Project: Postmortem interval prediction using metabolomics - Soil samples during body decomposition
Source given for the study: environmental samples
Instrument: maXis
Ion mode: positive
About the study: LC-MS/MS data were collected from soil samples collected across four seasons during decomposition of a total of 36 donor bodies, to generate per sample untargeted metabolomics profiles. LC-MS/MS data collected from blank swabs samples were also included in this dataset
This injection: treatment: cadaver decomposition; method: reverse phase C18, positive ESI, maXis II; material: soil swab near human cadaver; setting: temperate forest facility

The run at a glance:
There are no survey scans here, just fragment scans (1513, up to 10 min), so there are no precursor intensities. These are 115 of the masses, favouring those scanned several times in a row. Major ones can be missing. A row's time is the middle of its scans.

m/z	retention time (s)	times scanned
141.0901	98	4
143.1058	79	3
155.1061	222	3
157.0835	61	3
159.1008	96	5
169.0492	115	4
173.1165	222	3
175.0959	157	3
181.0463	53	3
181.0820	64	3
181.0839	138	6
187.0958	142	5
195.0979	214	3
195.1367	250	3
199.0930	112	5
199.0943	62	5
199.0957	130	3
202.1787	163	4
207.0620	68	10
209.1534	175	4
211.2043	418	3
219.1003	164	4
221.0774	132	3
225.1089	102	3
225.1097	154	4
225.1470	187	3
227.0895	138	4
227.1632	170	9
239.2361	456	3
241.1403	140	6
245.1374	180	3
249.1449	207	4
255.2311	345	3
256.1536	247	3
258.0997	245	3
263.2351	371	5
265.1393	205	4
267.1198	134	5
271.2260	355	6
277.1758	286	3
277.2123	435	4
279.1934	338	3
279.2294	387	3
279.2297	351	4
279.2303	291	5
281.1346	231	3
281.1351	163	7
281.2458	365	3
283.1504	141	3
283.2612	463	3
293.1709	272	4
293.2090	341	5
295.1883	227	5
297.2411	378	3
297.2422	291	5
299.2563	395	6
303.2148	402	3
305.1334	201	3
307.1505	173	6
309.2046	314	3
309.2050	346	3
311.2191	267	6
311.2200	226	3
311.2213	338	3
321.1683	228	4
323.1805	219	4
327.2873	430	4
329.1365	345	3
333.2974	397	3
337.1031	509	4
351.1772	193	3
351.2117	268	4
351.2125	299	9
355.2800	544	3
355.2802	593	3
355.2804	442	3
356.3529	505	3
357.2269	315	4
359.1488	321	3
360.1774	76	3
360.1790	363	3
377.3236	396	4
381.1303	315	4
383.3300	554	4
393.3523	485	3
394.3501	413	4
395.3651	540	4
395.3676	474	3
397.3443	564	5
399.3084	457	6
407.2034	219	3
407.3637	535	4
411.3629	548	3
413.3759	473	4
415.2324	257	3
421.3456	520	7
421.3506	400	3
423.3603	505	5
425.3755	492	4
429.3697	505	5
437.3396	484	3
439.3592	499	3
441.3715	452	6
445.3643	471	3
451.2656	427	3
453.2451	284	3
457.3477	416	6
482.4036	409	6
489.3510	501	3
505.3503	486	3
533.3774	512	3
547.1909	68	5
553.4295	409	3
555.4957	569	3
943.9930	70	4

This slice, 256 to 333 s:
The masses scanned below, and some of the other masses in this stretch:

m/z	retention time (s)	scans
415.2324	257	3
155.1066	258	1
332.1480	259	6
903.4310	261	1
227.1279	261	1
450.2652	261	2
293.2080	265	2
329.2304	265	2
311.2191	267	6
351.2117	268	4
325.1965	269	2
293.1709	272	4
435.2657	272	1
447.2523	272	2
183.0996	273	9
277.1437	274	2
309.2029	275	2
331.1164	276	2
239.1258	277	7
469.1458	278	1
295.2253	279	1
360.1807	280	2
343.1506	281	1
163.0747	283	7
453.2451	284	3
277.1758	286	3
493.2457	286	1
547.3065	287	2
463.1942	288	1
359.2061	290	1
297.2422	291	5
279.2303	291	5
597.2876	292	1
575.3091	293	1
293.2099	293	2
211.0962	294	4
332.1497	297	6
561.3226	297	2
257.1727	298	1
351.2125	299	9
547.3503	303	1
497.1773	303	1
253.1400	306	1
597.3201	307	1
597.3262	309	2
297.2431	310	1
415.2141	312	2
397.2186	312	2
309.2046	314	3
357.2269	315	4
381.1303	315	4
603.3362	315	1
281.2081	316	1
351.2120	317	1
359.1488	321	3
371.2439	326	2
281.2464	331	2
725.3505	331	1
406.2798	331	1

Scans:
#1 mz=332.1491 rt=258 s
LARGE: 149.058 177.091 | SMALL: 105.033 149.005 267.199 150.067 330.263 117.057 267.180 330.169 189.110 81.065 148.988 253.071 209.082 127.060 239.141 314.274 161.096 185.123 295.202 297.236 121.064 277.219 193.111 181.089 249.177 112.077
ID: Ion formula C18H22NO5+; adduct and structure open. Confidence 0.91.
Peaks:
- 239.141 C17H19O+ (CH3NO4 lost)
- 209.082 C11H13O4+
- 189.110 C9H17O4+
- 177.091 C11H13O2+
- 161.096 C11H13O+
- 149.058 C9H9O2+
- 121.064 C8H9O+
- 112.077 C6H10NO+
- 105.033 C7H5O+

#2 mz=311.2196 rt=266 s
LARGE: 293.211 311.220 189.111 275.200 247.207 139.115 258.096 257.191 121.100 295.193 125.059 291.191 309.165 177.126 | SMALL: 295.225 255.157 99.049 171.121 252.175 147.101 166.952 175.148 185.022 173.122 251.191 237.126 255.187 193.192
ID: Ion formula probably C18H31O4+. Confidence 0.81.
Peaks:
- 311.220 C18H31O4+ (precursor)
- 295.193 C17H27O4+ (CH4 lost)
- 293.211 C18H29O3+ (H2O lost)
- 275.200 C18H27O2+ (2 H2O lost)
- 257.191 C18H25O+ (3 H2O lost)
- 255.157 C14H23O4+ (C4H8 lost)
- 247.207 C17H27O+ (CH2O2 + H2O lost)
- 189.111 C9H17O4+
- 177.126 C12H17O+
- 175.148 C13H19+
- 147.101 C7H15O3+
- 125.059 C7H9O2+
- 121.100 C9H13+

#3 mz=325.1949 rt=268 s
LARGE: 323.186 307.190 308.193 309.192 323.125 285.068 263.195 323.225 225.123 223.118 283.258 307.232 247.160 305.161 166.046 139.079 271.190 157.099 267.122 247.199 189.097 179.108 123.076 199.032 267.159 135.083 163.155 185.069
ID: Low-mass fragments fit 163.155 C6H19N4O+. No confident formula. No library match.

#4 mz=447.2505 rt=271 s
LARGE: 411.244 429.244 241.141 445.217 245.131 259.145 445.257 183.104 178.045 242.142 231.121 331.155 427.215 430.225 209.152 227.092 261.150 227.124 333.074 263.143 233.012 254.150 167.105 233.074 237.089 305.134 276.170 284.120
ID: Neutral losses: NH3 to 430.225, H2O to 429.244. No confident formula. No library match.

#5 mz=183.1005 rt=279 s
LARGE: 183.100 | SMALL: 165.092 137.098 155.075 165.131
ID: C10H15O3+; most likely C10H14O3 as [M+H]+. No structure assigned. Confidence 0.75.
Peaks:
- 183.100 C10H15O3+ (precursor)
- 165.092 C10H13O2+ (H2O lost)
- 137.098 C9H13O+ (CH2O2 lost)
Structure candidates for C10H14O3 [M+H]+, most likely first:
- schizonepetin, CC1=C2CCC(C)CC2(O)OC1=O, p=9%
- 3a-hydroxy-7a-methyl-3,5,6,7-tetrahydro-2H-indene-1,4-dione, CC12CCCC(=O)C1(O)CCC2=O, p=5%
- CC1=C2C(=O)CC(C)CC2(O)CO1, p=4%
- something else, p=82%

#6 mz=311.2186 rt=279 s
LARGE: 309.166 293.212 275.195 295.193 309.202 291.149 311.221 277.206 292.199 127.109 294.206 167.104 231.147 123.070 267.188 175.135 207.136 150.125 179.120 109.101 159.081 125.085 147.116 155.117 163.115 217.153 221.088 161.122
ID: Ion formula probably C18H31O4+. A better scan would help confirm this. Some main peaks are unassigned, so the spectrum may be mixed.

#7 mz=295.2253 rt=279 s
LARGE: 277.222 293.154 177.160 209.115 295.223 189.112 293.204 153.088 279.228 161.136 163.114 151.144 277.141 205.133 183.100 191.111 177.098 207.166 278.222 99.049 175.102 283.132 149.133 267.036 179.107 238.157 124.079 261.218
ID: Ion formula C18H31O3+; adduct and structure open. A better scan would help confirm this. Some main peaks are unassigned, so the spectrum may be mixed.

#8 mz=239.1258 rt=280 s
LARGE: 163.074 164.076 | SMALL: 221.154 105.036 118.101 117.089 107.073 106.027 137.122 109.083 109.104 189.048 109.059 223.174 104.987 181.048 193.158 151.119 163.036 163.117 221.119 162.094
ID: C13H19O4+; most likely C13H18O4 as [M+H]+. No structure assigned. Confidence 0.91. Class: Benzene and substituted derivatives. A better scan would help confirm this.
Peaks:
- 181.048 C9H9O4+ (C4H10 lost)
- 163.074 C10H11O2+ (C3H8O2 lost)
- 117.089 C6H13O2+
Structure candidates for C13H18O4 [M+H]+, most likely first:
- 1-(2-hydroxypropoxy)propan-2-yl benzoate, CC(O)COCC(C)OC(=O)c1ccccc1, p=17%
- 1-(1-hydroxypropan-2-yloxy)propan-2-yl benzoate, CC(CO)OCC(C)OC(=O)c1ccccc1, p=8%
- 2-(2-hydroxypropoxy)propyl benzoate, CC(O)COC(C)COC(=O)c1ccccc1, p=8%
- 3-(3-hydroxypropoxy)propyl benzoate, O=C(OCCCOCCCO)c1ccccc1, p=5%
- 2-(1-hydroxypropan-2-yloxy)propyl benzoate, CC(CO)OC(C)COC(=O)c1ccccc1, p=4%
- something else, p=58%

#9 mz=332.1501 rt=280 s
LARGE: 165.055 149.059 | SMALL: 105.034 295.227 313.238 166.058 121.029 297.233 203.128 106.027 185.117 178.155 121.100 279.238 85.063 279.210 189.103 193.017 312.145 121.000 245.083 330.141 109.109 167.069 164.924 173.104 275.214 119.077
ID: Ion formula probably C18H22NO5+. Confidence 0.80.
Peaks:
- 185.117 C10H17O3+
- 165.055 C9H9O3+
- 149.059 C9H9O2+
- 121.029 C7H5O2+
- 105.034 C7H5O+

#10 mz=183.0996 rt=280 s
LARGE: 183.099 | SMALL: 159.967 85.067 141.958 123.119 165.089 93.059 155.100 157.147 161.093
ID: Ion formula probably C10H15O3+. A better scan would help confirm this.

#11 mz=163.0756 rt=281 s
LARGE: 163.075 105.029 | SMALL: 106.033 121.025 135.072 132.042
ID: Ion formula C10H11O2+; adduct and structure open. A better scan would help confirm this.

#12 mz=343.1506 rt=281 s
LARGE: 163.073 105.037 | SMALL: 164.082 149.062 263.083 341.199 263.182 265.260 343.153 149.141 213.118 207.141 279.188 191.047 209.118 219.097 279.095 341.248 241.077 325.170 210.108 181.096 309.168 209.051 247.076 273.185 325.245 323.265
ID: Ion formula probably C20H23O5+. Some main peaks are unassigned, so the spectrum may be mixed.

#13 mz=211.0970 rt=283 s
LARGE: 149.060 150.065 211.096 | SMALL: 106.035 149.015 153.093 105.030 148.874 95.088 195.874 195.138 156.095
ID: [M+H]+ of C11H14O4; best candidate, uncertain: 2-(2-Hydroxyethoxy)ethyl benzoate, O=C(OCCOCCO)c1ccccc1. Confidence 0.69. Class: Benzene and substituted derivatives. A better scan would help confirm this.
Peaks:
- 211.096 C11H15O4+ (precursor)
- 149.060 C9H9O2+ (C2H6O2 lost)
Structure candidates for C11H14O4 [M+H]+, most likely first:
- 2-(2-Hydroxyethoxy)ethyl benzoate, O=C(OCCOCCO)c1ccccc1, p=69%
- something else, p=31%

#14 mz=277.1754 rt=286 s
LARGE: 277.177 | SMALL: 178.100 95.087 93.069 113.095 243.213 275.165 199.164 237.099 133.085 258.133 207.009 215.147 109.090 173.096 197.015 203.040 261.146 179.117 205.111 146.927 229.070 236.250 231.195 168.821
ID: Ion formula probably C15H26NaO3+.

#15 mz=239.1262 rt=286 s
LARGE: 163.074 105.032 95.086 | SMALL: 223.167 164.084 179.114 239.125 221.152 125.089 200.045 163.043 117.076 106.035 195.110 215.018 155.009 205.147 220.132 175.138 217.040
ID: C13H19O4+; most likely C13H18O4 as [M+H]+. No structure assigned. A better scan would help confirm this. Confidence 0.91.
Peaks:
- 239.125 C13H19O4+ (precursor)
- 163.074 C10H11O2+ (C3H8O2 lost)
- 105.032 C7H5O+
- 95.086 C7H11+
Structure candidates for C13H18O4 [M+H]+, most likely first:
- 1-(2-hydroxypropoxy)propan-2-yl benzoate, CC(O)COCC(C)OC(=O)c1ccccc1, p=17%
- 1-(1-hydroxypropan-2-yloxy)propan-2-yl benzoate, CC(CO)OCC(C)OC(=O)c1ccccc1, p=8%
- 2-(2-hydroxypropoxy)propyl benzoate, CC(O)COC(C)COC(=O)c1ccccc1, p=8%
- 3-(3-hydroxypropoxy)propyl benzoate, O=C(OCCCOCCCO)c1ccccc1, p=5%
- 2-(1-hydroxypropan-2-yloxy)propyl benzoate, CC(CO)OC(C)COC(=O)c1ccccc1, p=4%
- something else, p=58%

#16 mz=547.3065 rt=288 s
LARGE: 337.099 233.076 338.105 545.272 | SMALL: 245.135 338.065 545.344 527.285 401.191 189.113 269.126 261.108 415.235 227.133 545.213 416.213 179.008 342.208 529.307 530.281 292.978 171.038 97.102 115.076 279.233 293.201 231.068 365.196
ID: Low-mass fragments fit 171.038 C6H7N2O4+, 97.102 C7H13+. No confident formula. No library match.

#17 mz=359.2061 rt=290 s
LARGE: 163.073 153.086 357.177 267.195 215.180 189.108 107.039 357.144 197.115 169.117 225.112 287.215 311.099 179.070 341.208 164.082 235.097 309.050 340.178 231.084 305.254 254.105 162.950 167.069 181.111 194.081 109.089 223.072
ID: No confident formula. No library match.

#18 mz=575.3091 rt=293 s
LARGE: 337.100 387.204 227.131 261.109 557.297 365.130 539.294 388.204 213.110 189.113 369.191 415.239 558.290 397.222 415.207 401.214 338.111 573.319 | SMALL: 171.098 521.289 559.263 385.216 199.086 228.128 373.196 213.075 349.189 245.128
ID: Neutral losses: H2O to 557.297, 2 H2O to 539.294. No confident formula. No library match.

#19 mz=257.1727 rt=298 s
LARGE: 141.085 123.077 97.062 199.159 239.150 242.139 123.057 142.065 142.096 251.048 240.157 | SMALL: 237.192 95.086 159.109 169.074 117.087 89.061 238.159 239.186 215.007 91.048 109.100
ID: Low-mass fragments fit 95.086 C7H11+, 89.061 C4H9O2+. No confident formula. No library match.

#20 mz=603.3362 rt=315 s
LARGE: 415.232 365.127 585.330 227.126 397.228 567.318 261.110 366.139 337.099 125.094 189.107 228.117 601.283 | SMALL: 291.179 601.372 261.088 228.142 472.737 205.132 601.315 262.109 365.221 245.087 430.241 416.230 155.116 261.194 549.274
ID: Ion formula probably C30H51O12+.
Peaks:
- 585.330 C30H49O11+ (H2O lost)
- 567.318 C30H47O10+ (2 H2O lost)
- 415.232 C21H35O8+
- 365.221 C17H33O8+
- 291.179 C14H27O6+
- 261.110 C15H17O4+
- 261.088 C18H13O2+
- 245.087 C7H17O9+
- 227.126 C12H19O4+

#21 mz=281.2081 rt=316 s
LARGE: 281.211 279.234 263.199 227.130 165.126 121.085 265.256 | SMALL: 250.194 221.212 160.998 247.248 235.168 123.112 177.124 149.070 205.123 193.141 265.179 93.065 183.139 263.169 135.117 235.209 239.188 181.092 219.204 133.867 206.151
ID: Neutral losses: H2O to 263.199, C2H6O to 235.168. Low-mass fragments fit 121.085 C5H13O3+. No confident formula. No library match.

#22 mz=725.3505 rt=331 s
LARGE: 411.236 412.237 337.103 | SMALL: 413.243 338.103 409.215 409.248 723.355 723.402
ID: Ion formula probably C38H54NaO12+. Confidence 0.52.
Peaks:
- 409.215 C27H30NaO2+

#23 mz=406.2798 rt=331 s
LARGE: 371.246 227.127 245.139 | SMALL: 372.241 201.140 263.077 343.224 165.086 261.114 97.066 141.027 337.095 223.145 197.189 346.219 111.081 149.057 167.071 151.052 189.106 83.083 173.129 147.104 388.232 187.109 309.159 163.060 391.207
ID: Neutral losses: H2O + NH3 to 371.246. Low-mass fragments fit 97.066 C6H9O+. No confident formula. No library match.

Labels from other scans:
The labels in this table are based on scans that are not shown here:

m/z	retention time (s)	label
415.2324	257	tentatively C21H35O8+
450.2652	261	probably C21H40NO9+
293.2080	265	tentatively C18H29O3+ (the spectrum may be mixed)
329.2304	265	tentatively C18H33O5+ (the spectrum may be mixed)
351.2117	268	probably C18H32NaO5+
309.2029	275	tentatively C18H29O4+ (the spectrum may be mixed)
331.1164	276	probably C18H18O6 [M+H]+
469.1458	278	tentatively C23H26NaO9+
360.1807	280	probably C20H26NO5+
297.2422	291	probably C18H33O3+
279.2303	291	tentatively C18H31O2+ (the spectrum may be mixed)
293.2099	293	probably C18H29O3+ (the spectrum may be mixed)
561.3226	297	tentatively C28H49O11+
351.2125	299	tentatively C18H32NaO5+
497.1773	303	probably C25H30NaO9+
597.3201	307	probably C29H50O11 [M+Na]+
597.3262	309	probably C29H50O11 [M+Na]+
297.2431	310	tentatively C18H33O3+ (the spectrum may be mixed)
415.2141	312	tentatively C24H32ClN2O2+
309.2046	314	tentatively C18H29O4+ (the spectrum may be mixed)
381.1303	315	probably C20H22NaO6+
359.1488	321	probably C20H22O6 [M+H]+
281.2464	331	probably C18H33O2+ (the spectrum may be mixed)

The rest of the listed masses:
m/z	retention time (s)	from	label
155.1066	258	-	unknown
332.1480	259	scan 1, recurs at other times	C18H22NO5+ (perhaps background, or a peak's tail)
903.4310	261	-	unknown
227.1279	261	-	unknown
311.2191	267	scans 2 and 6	tentatively C18H31O4+
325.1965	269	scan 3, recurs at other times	unknown (perhaps background, or a peak's tail)
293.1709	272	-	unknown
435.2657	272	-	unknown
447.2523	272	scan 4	unknown
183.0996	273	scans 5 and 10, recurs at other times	probably C10H14O3 [M+H]+ (perhaps background, or a peak's tail)
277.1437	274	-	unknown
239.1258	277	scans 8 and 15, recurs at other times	probably C13H18O4 [M+H]+ (perhaps background, or a peak's tail)
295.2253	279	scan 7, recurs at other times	probably C18H31O3+ (the spectrum may be mixed) (perhaps background, or a peak's tail)
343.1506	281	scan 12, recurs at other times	tentatively C20H23O5+ (the spectrum may be mixed) (perhaps background, or a peak's tail)
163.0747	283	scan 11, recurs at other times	probably C10H11O2+ (perhaps background, or a peak's tail)
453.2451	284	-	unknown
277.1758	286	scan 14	tentatively C15H26NaO3+
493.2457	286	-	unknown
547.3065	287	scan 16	unknown
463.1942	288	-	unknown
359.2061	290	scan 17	unknown
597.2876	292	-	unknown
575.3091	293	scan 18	unknown
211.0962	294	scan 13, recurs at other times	tentatively 2-(2-Hydroxyethoxy)ethyl benzoate, C11H14O4 [M+H]+, usually a lab contaminant (perhaps background, or a peak's tail)
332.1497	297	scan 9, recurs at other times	tentatively C18H22NO5+ (perhaps background, or a peak's tail)
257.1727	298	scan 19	unknown
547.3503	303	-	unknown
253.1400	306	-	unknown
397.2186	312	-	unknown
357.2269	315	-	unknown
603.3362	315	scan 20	tentatively C30H51O12+
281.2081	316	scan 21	unknown
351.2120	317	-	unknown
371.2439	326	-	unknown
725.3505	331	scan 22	tentatively C38H54NaO12+
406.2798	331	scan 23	unknown